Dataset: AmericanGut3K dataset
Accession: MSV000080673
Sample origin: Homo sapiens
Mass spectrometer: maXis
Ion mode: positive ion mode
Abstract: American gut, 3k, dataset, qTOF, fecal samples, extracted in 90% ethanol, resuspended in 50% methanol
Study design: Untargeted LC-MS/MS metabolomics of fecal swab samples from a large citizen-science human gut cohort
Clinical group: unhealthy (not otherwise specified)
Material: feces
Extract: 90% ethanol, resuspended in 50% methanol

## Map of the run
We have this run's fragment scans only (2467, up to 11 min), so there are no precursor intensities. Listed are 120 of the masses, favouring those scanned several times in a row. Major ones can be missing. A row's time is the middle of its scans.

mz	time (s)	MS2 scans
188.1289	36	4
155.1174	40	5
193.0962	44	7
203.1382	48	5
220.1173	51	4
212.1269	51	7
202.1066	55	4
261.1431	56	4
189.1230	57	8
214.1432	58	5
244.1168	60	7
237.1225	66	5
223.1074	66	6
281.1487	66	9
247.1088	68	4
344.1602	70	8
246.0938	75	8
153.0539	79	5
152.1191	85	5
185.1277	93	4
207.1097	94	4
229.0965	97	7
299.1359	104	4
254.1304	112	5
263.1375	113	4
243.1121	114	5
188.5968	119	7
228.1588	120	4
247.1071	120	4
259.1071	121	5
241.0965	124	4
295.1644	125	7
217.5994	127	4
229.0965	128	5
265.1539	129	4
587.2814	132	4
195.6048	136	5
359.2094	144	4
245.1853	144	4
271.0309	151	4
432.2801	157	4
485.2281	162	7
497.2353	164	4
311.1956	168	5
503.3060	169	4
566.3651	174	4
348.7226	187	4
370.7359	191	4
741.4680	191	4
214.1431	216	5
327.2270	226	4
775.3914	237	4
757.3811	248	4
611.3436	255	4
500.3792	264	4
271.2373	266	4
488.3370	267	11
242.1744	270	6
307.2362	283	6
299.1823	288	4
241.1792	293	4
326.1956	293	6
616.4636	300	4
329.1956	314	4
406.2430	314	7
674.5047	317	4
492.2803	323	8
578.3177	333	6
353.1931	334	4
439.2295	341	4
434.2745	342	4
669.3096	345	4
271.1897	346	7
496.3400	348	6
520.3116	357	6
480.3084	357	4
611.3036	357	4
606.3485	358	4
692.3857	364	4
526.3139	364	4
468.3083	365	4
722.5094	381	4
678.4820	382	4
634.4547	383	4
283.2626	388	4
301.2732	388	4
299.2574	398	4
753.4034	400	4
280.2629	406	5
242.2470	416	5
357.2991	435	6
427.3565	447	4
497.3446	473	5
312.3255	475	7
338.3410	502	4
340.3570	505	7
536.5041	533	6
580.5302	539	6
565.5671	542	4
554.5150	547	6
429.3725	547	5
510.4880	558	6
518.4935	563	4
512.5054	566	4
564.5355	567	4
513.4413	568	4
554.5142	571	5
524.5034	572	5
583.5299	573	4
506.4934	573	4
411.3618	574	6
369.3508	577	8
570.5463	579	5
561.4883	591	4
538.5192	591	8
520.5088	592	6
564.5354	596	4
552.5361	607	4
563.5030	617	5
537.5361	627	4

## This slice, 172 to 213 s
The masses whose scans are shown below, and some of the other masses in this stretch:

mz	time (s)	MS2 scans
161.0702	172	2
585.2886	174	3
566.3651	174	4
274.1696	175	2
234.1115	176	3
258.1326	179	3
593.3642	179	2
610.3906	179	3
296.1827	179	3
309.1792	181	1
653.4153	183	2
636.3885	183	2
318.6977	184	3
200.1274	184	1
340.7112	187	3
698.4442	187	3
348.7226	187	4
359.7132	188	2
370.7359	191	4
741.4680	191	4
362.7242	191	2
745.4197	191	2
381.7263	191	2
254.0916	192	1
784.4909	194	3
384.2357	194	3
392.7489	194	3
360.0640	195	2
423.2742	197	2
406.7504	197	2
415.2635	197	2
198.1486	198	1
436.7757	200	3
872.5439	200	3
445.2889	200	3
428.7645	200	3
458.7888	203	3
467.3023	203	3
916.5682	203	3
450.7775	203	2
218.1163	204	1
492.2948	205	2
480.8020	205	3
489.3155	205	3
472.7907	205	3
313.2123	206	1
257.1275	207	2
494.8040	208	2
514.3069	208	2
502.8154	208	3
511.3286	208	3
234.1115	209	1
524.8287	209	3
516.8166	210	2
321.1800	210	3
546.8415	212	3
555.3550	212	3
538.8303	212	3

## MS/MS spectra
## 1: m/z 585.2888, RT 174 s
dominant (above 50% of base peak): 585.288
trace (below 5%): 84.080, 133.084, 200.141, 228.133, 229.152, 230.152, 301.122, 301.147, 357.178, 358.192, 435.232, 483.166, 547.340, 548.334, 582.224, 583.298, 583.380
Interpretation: By mass alone: 84.080 C5H10N+. Often a marker: 84.080 (lysine or pipecolate immonium); isomers are possible. Formula: undetermined. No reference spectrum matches.

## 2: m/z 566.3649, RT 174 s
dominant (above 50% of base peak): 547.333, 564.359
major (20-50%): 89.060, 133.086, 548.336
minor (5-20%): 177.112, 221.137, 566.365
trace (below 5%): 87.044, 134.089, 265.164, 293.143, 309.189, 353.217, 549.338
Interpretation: By mass alone: 133.086 C6H13O3+, 89.060 C4H9O2+. Often a marker: 133.086 (polyethylene glycol unit), 89.060 (polyethylene glycol unit); isomers are possible. Formula: undetermined. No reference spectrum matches.

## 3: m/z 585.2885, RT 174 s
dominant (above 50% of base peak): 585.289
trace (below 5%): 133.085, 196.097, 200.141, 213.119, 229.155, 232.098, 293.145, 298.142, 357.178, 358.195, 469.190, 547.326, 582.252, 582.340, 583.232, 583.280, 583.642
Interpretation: Best ion formula, uncertain: C24H50KO13+. This scan alone may not settle the call.

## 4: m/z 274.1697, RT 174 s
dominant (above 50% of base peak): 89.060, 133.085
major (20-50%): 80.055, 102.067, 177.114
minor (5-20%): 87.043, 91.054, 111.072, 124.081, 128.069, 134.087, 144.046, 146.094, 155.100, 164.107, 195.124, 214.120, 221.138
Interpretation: Formula: undetermined. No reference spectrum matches.

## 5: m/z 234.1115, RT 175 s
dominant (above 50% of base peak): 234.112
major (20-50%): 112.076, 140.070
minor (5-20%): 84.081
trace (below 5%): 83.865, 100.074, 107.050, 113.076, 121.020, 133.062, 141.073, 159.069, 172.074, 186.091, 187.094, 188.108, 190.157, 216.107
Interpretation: Best ion formula, uncertain: C13H16NO3+. Confidence 0.82.
Possible structures for C13H15NO3 [M+H]+ (probability):
- 1-(2-phenoxyethyl)piperidine-2,6-dione, O=C1CCCC(=O)N1CCOc1ccccc1 17%
- none of these 83%
Peak formulas, by exact mass:
- m/z 84.081 C5H10N+ (C8H6O3 lost)
- m/z 112.076 C6H10NO+ (C7H6O2 lost)
- m/z 140.070 C7H10NO2+ (C6H6O lost)
- m/z 234.112 C13H16NO3+ precursor

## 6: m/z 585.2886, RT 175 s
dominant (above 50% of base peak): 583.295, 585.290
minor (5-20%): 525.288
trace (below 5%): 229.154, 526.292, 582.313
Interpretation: Best ion formula, uncertain: C24H50KO13+. This scan alone may not settle the call.

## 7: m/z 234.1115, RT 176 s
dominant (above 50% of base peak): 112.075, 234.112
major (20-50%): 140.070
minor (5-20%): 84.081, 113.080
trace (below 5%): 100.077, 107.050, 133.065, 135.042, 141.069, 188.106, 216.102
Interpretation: Best ion formula, uncertain: C13H16NO3+. Confidence 0.82.
Possible structures for C13H15NO3 [M+H]+ (probability):
- 1-(2-phenoxyethyl)piperidine-2,6-dione, O=C1CCCC(=O)N1CCOc1ccccc1 17%
- none of these 83%
Peak formulas, by exact mass:
- m/z 84.081 C5H10N+ (C8H6O3 lost)
- m/z 112.075 C6H10NO+ (C7H6O2 lost)
- m/z 140.070 C7H10NO2+ (C6H6O lost)
- m/z 188.106 C12H14NO+ (CH2O2 lost)
- m/z 216.102 C13H14NO2+ (H2O lost)
- m/z 234.112 C13H16NO3+ precursor

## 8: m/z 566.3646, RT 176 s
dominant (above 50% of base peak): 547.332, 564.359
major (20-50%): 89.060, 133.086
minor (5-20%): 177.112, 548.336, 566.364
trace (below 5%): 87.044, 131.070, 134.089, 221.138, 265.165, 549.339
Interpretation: By mass alone: 133.086 C6H13O3+, 89.060 C4H9O2+. Often a marker: 133.086 (polyethylene glycol unit), 89.060 (polyethylene glycol unit); isomers are possible. Formula: undetermined. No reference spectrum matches.

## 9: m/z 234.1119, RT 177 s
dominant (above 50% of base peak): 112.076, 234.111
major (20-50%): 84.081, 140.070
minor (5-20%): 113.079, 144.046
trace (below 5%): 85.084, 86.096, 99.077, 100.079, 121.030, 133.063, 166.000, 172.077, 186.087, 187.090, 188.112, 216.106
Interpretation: Best ion formula, uncertain: C13H16NO3+. This scan alone may not settle the call. Confidence 0.80.
Possible structures for C13H15NO3 [M+H]+ (probability):
- 1-(2-phenoxyethyl)piperidine-2,6-dione, O=C1CCCC(=O)N1CCOc1ccccc1 12%
- none of these 88%
Peak formulas, by exact mass:
- m/z 84.081 C5H10N+ (C8H6O3 lost)
- m/z 112.076 C6H10NO+ (C7H6O2 lost)
- m/z 133.063 C9H9O+ (C4H7NO2 lost)
- m/z 140.070 C7H10NO2+ (C6H6O lost)
- m/z 234.111 C13H16NO3+ precursor

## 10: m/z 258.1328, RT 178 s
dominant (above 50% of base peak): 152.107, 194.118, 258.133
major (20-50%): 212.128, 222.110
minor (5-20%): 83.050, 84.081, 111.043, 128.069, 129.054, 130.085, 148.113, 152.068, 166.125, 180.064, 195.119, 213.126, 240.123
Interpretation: Best ion formula, uncertain: C12H20NO5+. This ion alone may not settle the call. Confidence 0.72.
Peak formulas, by exact mass:
- m/z 83.050 C5H7O+ (C7H13NO4 lost)
- m/z 84.081 C5H10N+ (C7H10O5 lost)
- m/z 111.043 C6H7O2+ (C6H13NO3 lost)
- m/z 129.054 C6H9O3+ (C6H11NO2 lost)
- m/z 152.107 C9H14NO+ (C3H6O4 lost)
- m/z 180.064 C9H10NO3+
- m/z 212.128 C11H18NO3+ (CH2O2 lost)
- m/z 240.123 C12H18NO4+ (H2O lost)
- m/z 258.133 C12H20NO5+ precursor

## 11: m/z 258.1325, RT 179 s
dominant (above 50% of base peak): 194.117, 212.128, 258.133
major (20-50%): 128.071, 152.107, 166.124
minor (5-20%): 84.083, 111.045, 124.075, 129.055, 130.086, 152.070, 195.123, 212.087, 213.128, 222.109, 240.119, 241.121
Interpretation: Composition C12H20NO5+; not identified further. Confidence 1.00.
Peak formulas, by exact mass:
- m/z 111.045 C6H7O2+ (C6H13NO3 lost)
- m/z 124.075 C7H10NO+ (C5H10O4 lost)
- m/z 128.071 C6H10NO2+ (C6H10O3 lost)
- m/z 129.055 C6H9O3+ (C6H11NO2 lost)
- m/z 130.086 C6H12NO2+ (C6H8O3 lost)
- m/z 152.070 C8H10NO2+ (C4H10O3 lost)
- m/z 152.107 C9H14NO+ (C3H6O4 lost)
- m/z 194.117 C11H16NO2+ (CH2O2 + H2O lost)
- m/z 212.128 C11H18NO3+ (CH2O2 lost)
- m/z 258.133 C12H20NO5+ precursor

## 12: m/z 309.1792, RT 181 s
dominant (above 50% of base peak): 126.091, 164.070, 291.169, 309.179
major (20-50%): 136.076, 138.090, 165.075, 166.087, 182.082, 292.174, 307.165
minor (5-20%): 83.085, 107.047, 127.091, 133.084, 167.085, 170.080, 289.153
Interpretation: Composition C16H25N2O4+; not identified further. Confidence 0.94.
Peak formulas, by exact mass:
- m/z 83.085 C6H11+
- m/z 126.091 C7H12NO+ (C9H13NO3 lost)
- m/z 136.076 C8H10NO+ (C8H15NO3 lost)
- m/z 138.090 C8H12NO+ (C8H13NO3 lost)
- m/z 164.070 C9H10NO2+ (C7H15NO2 lost)
- m/z 166.087 C9H12NO2+ (C7H13NO2 lost)
- m/z 167.085 C13H11+
- m/z 291.169 C16H23N2O3+ (H2O lost)
- m/z 309.179 C16H25N2O4+ precursor

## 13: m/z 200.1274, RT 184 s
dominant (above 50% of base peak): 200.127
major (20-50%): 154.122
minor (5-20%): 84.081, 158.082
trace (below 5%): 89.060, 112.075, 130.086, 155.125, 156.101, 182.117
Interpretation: Likely formula C10H17NO3 ([M+H]+, ion C10H18NO3+). Confidence 0.88.
Peak formulas, by exact mass:
- m/z 84.081 C5H10N+ (C5H8O3 lost)
- m/z 89.060 C4H9O2+ (C6H9NO lost)
- m/z 112.075 C6H10NO+ (C4H8O2 lost)
- m/z 154.122 C9H16NO+ (CH2O2 lost)
- m/z 158.082 C7H12NO3+ (C3H6 lost)
- m/z 182.117 C10H16NO2+ (H2O lost)
- m/z 200.127 C10H18NO3+ precursor

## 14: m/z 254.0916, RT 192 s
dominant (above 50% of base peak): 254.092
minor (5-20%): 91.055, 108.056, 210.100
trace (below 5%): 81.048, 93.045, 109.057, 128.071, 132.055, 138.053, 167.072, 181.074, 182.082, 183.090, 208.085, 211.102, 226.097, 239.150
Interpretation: Precursor loses CO to 226.097, CH2O2 to 208.085. By mass alone: 132.055 C7H6N3+, 128.071 C6H10NO2+, 93.045 C5H5N2+. Formula: undetermined. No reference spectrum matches.

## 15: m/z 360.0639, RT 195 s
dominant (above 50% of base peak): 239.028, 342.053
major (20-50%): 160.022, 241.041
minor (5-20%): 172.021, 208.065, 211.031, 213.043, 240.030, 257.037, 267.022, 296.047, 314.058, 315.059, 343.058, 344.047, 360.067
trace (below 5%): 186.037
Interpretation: Likely formula C16H13N3O5S ([M+H]+, ion C16H14N3O5S+). Confidence 0.98. Likely class: Carboxylic acids and derivatives.
Possible structures for C16H13N3O5S [M+H]+ (probability):
- Indolokine A8, O=C(O)CNC(=O)C1=NC(C(=O)O)=C(c2c[nH]c3ccccc23)SC1 49%
- none of these 51%
Peak formulas, by exact mass:
- m/z 160.022 C9H6NS+
- m/z 172.021 C10H6NS+ (C6H8N2O5 lost)
- m/z 186.037 C11H8NS+ (C5H6N2O5 lost)
- m/z 239.028 C13H7N2OS+ (C3H7NO4 lost)
- m/z 241.041 C13H9N2OS+ (C3H5NO4 lost)
- m/z 257.037 C13H9N2O2S+ (C3H5NO3 lost)
- m/z 296.047 C15H10N3O2S+ (CH2O2 + H2O lost)
- m/z 314.058 C15H12N3O3S+ (CH2O2 lost)
- m/z 342.053 C16H12N3O4S+ (H2O lost)
- m/z 360.067 C16H14N3O5S+ precursor

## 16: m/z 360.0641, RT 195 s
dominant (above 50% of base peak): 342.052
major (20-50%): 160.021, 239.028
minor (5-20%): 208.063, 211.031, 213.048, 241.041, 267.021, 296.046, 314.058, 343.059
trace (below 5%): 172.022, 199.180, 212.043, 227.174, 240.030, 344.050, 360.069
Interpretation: Likely formula C16H13N3O5S ([M+H]+, ion C16H14N3O5S+). Confidence 0.95.
Possible structures for C16H13N3O5S [M+H]+ (probability):
- Indolokine A8, O=C(O)CNC(=O)C1=NC(C(=O)O)=C(c2c[nH]c3ccccc23)SC1 49%
- none of these 51%
Peak formulas, by exact mass:
- m/z 160.021 C9H6NS+
- m/z 172.022 C10H6NS+ (C6H8N2O5 lost)
- m/z 213.048 C12H9N2S+ (C4H5NO5 lost)
- m/z 239.028 C13H7N2OS+ (C3H7NO4 lost)
- m/z 241.041 C13H9N2OS+ (C3H5NO4 lost)
- m/z 314.058 C15H12N3O3S+ (CH2O2 lost)
- m/z 342.052 C16H12N3O4S+ (H2O lost)

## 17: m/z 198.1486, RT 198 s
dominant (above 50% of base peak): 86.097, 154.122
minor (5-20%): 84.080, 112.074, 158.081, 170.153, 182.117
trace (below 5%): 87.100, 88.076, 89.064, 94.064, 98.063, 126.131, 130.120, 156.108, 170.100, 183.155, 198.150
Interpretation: Likely formula C11H19NO2 ([M+H]+, ion C11H20NO2+). Confidence 0.84.
Peak formulas, by exact mass:
- m/z 84.080 C5H10N+ (C6H10O2 lost)
- m/z 86.097 C5H12N+ (C6H8O2 lost)
- m/z 154.122 C9H16NO+ (C2H4O lost)
- m/z 170.153 C10H20NO+ (CO lost)
- m/z 182.117 C10H16NO2+ (CH4 lost)
- m/z 198.150 C11H20NO2+ precursor

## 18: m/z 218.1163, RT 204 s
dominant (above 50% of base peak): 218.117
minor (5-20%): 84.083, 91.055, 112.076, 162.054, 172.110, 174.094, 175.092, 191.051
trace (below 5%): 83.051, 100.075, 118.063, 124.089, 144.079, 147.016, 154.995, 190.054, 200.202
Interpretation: Best ion formula, uncertain: C13H16NO2+.

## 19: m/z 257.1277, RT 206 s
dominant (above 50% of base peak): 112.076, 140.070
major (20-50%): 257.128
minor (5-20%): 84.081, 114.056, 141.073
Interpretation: Composition C15H17N2O2+; not identified further. Confidence 1.00.
Peak formulas, by exact mass:
- m/z 84.081 C5H10N+ (C10H7NO2 lost)
- m/z 112.076 C6H10NO+ (C9H7NO lost)
- m/z 140.070 C7H10NO2+ (C8H7N lost)
- m/z 257.128 C15H17N2O2+ precursor

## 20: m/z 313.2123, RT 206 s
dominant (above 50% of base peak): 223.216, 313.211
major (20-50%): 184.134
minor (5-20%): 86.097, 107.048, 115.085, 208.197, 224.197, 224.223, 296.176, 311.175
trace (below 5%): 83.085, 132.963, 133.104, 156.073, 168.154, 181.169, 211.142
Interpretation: Best ion formula, uncertain: C16H29N2O4+. Confidence 0.57.
Peak formulas, by exact mass:
- m/z 83.085 C6H11+
- m/z 86.097 C5H12N+
- m/z 181.169 C11H21N2+ (C5H8O4 lost)
- m/z 184.134 C10H18NO2+ (C6H11NO2 lost)
- m/z 223.216 C14H27N2+ (C2H2O4 lost)
- m/z 313.211 C16H29N2O4+ precursor

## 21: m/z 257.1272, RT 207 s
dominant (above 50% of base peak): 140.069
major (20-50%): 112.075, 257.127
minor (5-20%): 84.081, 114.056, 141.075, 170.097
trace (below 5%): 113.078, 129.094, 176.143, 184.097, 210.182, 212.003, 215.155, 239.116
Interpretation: Ranked ion formulas (unconfirmed): C15H17N2O2+ 0.71. The first would be C15H16N2O2 as [M+H]+. Assuming C15H17N2O2+: assigned product ions: 140.069 C7H10NO2+, 112.075 C6H10NO+, 84.081 C5H10N+. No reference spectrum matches.

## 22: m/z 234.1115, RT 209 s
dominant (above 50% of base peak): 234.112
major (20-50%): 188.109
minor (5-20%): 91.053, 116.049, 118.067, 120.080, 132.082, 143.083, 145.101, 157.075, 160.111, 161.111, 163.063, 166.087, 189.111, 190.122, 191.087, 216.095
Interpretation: Composition C13H16NO3+; not identified further. This scan alone may not settle the call.

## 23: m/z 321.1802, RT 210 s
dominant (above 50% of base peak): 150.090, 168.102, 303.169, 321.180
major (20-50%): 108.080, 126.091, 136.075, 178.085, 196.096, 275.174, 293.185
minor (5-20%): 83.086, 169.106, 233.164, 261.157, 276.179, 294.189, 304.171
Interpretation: Composition C17H25N2O4+; not identified further. Confidence 1.00.
Peak formulas, by exact mass:
- m/z 83.086 C6H11+
- m/z 108.080 C7H10N+
- m/z 126.091 C7H12NO+ (C10H13NO3 lost)
- m/z 136.075 C8H10NO+ (C9H15NO3 lost)
- m/z 150.090 C9H12NO+ (C8H13NO3 lost)
- m/z 168.102 C9H14NO2+ (C8H11NO2 lost)
- m/z 178.085 C10H12NO2+ (C7H13NO2 lost)
- m/z 196.096 C10H14NO3+ (C7H11NO lost)
- m/z 233.164 C14H21N2O+ (C3H4O3 lost)
- m/z 275.174 C16H23N2O2+ (CH2O2 lost)
- m/z 293.185 C16H25N2O3+ (CO lost)
- m/z 303.169 C17H23N2O3+ (H2O lost)
- m/z 321.180 C17H25N2O4+ precursor

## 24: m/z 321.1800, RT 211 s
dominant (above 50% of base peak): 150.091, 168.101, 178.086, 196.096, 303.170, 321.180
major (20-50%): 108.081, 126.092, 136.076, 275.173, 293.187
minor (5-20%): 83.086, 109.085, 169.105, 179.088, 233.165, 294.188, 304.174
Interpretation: Composition C17H25N2O4+; not identified further. Confidence 1.00.
Peak formulas, by exact mass:
- m/z 83.086 C6H11+
- m/z 108.081 C7H10N+
- m/z 126.092 C7H12NO+ (C10H13NO3 lost)
- m/z 136.076 C8H10NO+ (C9H15NO3 lost)
- m/z 150.091 C9H12NO+ (C8H13NO3 lost)
- m/z 168.101 C9H14NO2+ (C8H11NO2 lost)
- m/z 178.086 C10H12NO2+ (C7H13NO2 lost)
- m/z 196.096 C10H14NO3+ (C7H11NO lost)
- m/z 233.165 C14H21N2O+ (C3H4O3 lost)
- m/z 275.173 C16H23N2O2+ (CH2O2 lost)
- m/z 303.170 C17H23N2O3+ (H2O lost)
- m/z 321.180 C17H25N2O4+ precursor

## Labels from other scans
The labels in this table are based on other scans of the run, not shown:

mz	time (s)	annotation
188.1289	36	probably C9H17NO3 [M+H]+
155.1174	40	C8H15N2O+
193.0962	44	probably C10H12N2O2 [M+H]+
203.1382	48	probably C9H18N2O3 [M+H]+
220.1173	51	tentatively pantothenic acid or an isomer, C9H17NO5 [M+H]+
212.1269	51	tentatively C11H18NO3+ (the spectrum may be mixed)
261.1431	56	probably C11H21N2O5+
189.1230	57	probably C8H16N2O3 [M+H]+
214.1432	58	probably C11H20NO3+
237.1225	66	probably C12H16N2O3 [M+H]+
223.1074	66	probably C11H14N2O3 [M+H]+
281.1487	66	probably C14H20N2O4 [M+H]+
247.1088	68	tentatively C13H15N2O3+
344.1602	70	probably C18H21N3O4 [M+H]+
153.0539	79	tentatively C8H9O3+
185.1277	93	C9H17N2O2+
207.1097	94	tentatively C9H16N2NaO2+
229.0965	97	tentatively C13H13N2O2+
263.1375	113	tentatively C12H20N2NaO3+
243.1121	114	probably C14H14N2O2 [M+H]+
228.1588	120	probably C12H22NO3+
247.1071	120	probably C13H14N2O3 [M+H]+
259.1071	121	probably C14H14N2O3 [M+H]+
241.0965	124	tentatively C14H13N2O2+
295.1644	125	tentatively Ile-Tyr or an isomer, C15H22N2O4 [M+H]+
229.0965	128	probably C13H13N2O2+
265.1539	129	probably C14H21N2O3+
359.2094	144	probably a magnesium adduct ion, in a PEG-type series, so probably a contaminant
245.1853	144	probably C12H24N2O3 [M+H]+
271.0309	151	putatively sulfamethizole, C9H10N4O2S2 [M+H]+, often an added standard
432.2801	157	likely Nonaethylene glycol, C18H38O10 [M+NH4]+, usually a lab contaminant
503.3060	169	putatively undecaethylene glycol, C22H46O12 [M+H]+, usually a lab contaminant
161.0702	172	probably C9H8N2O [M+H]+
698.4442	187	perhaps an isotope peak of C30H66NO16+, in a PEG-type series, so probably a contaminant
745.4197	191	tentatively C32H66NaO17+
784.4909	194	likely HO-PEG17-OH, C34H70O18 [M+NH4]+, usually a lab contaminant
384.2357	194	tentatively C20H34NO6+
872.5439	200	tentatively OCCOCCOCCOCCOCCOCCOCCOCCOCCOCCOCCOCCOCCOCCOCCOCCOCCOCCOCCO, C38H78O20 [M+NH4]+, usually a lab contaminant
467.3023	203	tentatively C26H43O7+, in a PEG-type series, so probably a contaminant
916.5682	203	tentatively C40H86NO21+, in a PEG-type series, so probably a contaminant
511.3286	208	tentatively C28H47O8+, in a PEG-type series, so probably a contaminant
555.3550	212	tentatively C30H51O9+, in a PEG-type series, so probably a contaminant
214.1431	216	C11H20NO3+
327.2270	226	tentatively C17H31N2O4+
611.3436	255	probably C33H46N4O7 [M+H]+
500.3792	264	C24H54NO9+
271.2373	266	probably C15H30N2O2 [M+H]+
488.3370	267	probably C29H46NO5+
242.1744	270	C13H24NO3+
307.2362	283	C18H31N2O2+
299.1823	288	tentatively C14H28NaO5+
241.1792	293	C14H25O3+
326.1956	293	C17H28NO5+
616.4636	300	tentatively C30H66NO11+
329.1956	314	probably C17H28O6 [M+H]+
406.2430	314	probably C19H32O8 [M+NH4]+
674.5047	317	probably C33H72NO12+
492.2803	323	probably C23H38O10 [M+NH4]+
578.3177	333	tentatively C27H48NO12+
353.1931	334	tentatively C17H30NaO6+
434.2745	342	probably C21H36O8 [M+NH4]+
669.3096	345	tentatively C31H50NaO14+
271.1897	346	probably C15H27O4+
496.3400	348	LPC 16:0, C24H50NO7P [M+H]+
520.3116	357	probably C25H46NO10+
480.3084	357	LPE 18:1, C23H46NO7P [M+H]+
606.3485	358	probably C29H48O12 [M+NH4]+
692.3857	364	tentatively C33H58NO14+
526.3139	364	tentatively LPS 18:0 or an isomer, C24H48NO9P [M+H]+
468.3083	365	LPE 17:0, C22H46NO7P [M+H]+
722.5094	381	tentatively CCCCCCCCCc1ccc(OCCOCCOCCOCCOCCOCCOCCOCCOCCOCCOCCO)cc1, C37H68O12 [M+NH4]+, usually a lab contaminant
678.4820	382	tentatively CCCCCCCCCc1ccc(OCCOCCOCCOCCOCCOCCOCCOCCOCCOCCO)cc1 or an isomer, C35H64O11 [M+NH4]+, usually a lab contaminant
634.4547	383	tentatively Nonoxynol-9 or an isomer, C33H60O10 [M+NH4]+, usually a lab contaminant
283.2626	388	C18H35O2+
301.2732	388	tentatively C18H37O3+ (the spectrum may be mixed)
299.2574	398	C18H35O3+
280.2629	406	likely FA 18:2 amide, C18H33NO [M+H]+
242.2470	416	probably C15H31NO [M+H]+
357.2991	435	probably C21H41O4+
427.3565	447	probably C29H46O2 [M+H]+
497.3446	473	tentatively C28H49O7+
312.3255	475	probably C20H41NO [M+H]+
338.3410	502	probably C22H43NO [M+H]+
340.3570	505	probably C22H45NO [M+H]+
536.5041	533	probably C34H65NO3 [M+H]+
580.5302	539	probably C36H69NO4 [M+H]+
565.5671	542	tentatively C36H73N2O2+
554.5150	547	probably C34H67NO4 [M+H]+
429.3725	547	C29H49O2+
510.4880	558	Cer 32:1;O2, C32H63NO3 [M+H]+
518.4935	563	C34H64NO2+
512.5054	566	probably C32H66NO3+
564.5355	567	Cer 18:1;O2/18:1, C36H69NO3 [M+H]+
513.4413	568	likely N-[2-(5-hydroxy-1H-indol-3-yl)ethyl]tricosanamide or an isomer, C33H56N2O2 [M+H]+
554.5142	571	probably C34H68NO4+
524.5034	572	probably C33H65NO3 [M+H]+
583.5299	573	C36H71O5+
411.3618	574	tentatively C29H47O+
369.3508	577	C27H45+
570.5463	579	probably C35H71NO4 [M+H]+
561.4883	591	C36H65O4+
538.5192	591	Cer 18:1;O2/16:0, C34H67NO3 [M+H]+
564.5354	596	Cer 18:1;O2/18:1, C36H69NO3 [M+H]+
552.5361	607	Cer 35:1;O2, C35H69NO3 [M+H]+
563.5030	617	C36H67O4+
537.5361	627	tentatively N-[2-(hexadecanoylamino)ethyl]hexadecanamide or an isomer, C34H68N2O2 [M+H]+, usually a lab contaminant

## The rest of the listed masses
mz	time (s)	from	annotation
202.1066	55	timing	probably [M+H-H2O]+ of the molecule that gives 220.1173 (tentatively pantothenic acid or an isomer)
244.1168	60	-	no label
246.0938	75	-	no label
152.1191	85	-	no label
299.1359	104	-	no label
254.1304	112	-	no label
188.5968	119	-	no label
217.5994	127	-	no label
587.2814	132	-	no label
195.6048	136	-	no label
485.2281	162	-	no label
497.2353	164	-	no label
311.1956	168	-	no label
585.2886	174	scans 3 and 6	tentatively C24H50KO13+
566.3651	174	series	likely a PEG-type polymer or detergent, one of a series 44.026 Da apart in neutral mass
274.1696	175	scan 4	no label
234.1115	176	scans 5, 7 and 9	tentatively C13H16NO3+
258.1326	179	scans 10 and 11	tentatively C12H20NO5+
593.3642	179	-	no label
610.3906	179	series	likely a PEG-type polymer or detergent, one of a series 44.026 Da apart in neutral mass
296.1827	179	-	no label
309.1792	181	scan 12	C16H25N2O4+
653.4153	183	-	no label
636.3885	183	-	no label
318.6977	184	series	likely a PEG-type polymer or detergent, one of a series 44.026 Da apart in neutral mass
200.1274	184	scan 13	probably C10H17NO3 [M+H]+
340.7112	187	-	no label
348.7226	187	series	likely a PEG-type polymer or detergent, one of a series 44.026 Da apart in neutral mass
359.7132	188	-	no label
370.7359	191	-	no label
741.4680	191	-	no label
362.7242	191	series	likely a PEG-type polymer or detergent, one of a series 44.026 Da apart in neutral mass
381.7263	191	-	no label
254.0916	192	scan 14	no label
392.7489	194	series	likely a PEG-type polymer or detergent, one of a series 44.026 Da apart in neutral mass
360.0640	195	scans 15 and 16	probably C16H13N3O5S [M+H]+
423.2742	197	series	likely a PEG-type polymer or detergent, one of a series 44.026 Da apart in neutral mass
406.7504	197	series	likely a PEG-type polymer or detergent, one of a series 44.026 Da apart in neutral mass
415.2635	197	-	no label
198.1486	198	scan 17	probably C11H19NO2 [M+H]+
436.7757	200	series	likely a PEG-type polymer or detergent, one of a series 44.026 Da apart in neutral mass
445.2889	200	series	likely a PEG-type polymer or detergent, one of a series 44.026 Da apart in neutral mass
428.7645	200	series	likely a PEG-type polymer or detergent, one of a series 44.026 Da apart in neutral mass
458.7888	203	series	likely a PEG-type polymer or detergent, one of a series 44.026 Da apart in neutral mass
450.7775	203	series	likely a PEG-type polymer or detergent, one of a series 44.026 Da apart in neutral mass
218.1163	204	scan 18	tentatively C13H16NO2+
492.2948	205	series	likely a PEG-type polymer or detergent, one of a series 44.026 Da apart in neutral mass
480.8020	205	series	likely a PEG-type polymer or detergent, one of a series 44.026 Da apart in neutral mass
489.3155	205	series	likely a PEG-type polymer or detergent, one of a series 44.026 Da apart in neutral mass
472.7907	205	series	likely a PEG-type polymer or detergent, one of a series 44.026 Da apart in neutral mass
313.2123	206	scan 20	tentatively C16H29N2O4+
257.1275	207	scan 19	C15H17N2O2+
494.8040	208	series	likely a PEG-type polymer or detergent, one of a series 44.026 Da apart in neutral mass
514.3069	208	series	likely a PEG-type polymer or detergent, one of a series 44.026 Da apart in neutral mass
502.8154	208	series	likely a PEG-type polymer or detergent, one of a series 44.026 Da apart in neutral mass
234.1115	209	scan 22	probably C13H16NO3+
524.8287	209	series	likely a PEG-type polymer or detergent, one of a series 44.026 Da apart in neutral mass
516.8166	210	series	likely a PEG-type polymer or detergent, one of a series 44.026 Da apart in neutral mass
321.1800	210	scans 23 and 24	C17H25N2O4+
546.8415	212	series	likely a PEG-type polymer or detergent, one of a series 44.026 Da apart in neutral mass
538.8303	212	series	likely a PEG-type polymer or detergent, one of a series 44.026 Da apart in neutral mass
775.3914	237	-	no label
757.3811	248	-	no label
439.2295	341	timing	probably [M+Na]+ of the molecule that gives 434.2745 (C21H36O8)
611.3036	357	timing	probably [M+Na]+ of the molecule that gives 606.3485 (C29H48O12)
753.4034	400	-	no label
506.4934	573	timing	probably [M+H-H2O]+ of the molecule that gives 524.5034 (C33H65NO3)
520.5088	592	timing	probably [M+H-H2O]+ of the molecule that gives 538.5192 (Cer 18:1;O2/16:0)

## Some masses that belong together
- At 51 s, 2 masses probably come from one molecule, tentatively pantothenic acid or an isomer (C9H17NO5): 220.1173 [M+H]+ and 202.1066 [M+H-H2O]+.
- At 342 s, 2 masses probably come from one molecule, C21H36O8: 434.2745 [M+NH4]+ and 439.2295 [M+Na]+.
- At 358 s, 2 masses probably come from one molecule, C29H48O12: 606.3485 [M+NH4]+ and 611.3036 [M+Na]+.
- At 572 s, 2 masses probably come from one molecule, C33H65NO3: 524.5034 [M+H]+ and 506.4934 [M+H-H2O]+.
- At 591 s, 2 masses probably come from one molecule, Cer 18:1;O2/16:0 (C34H67NO3): 538.5192 [M+H]+ and 520.5088 [M+H-H2O]+.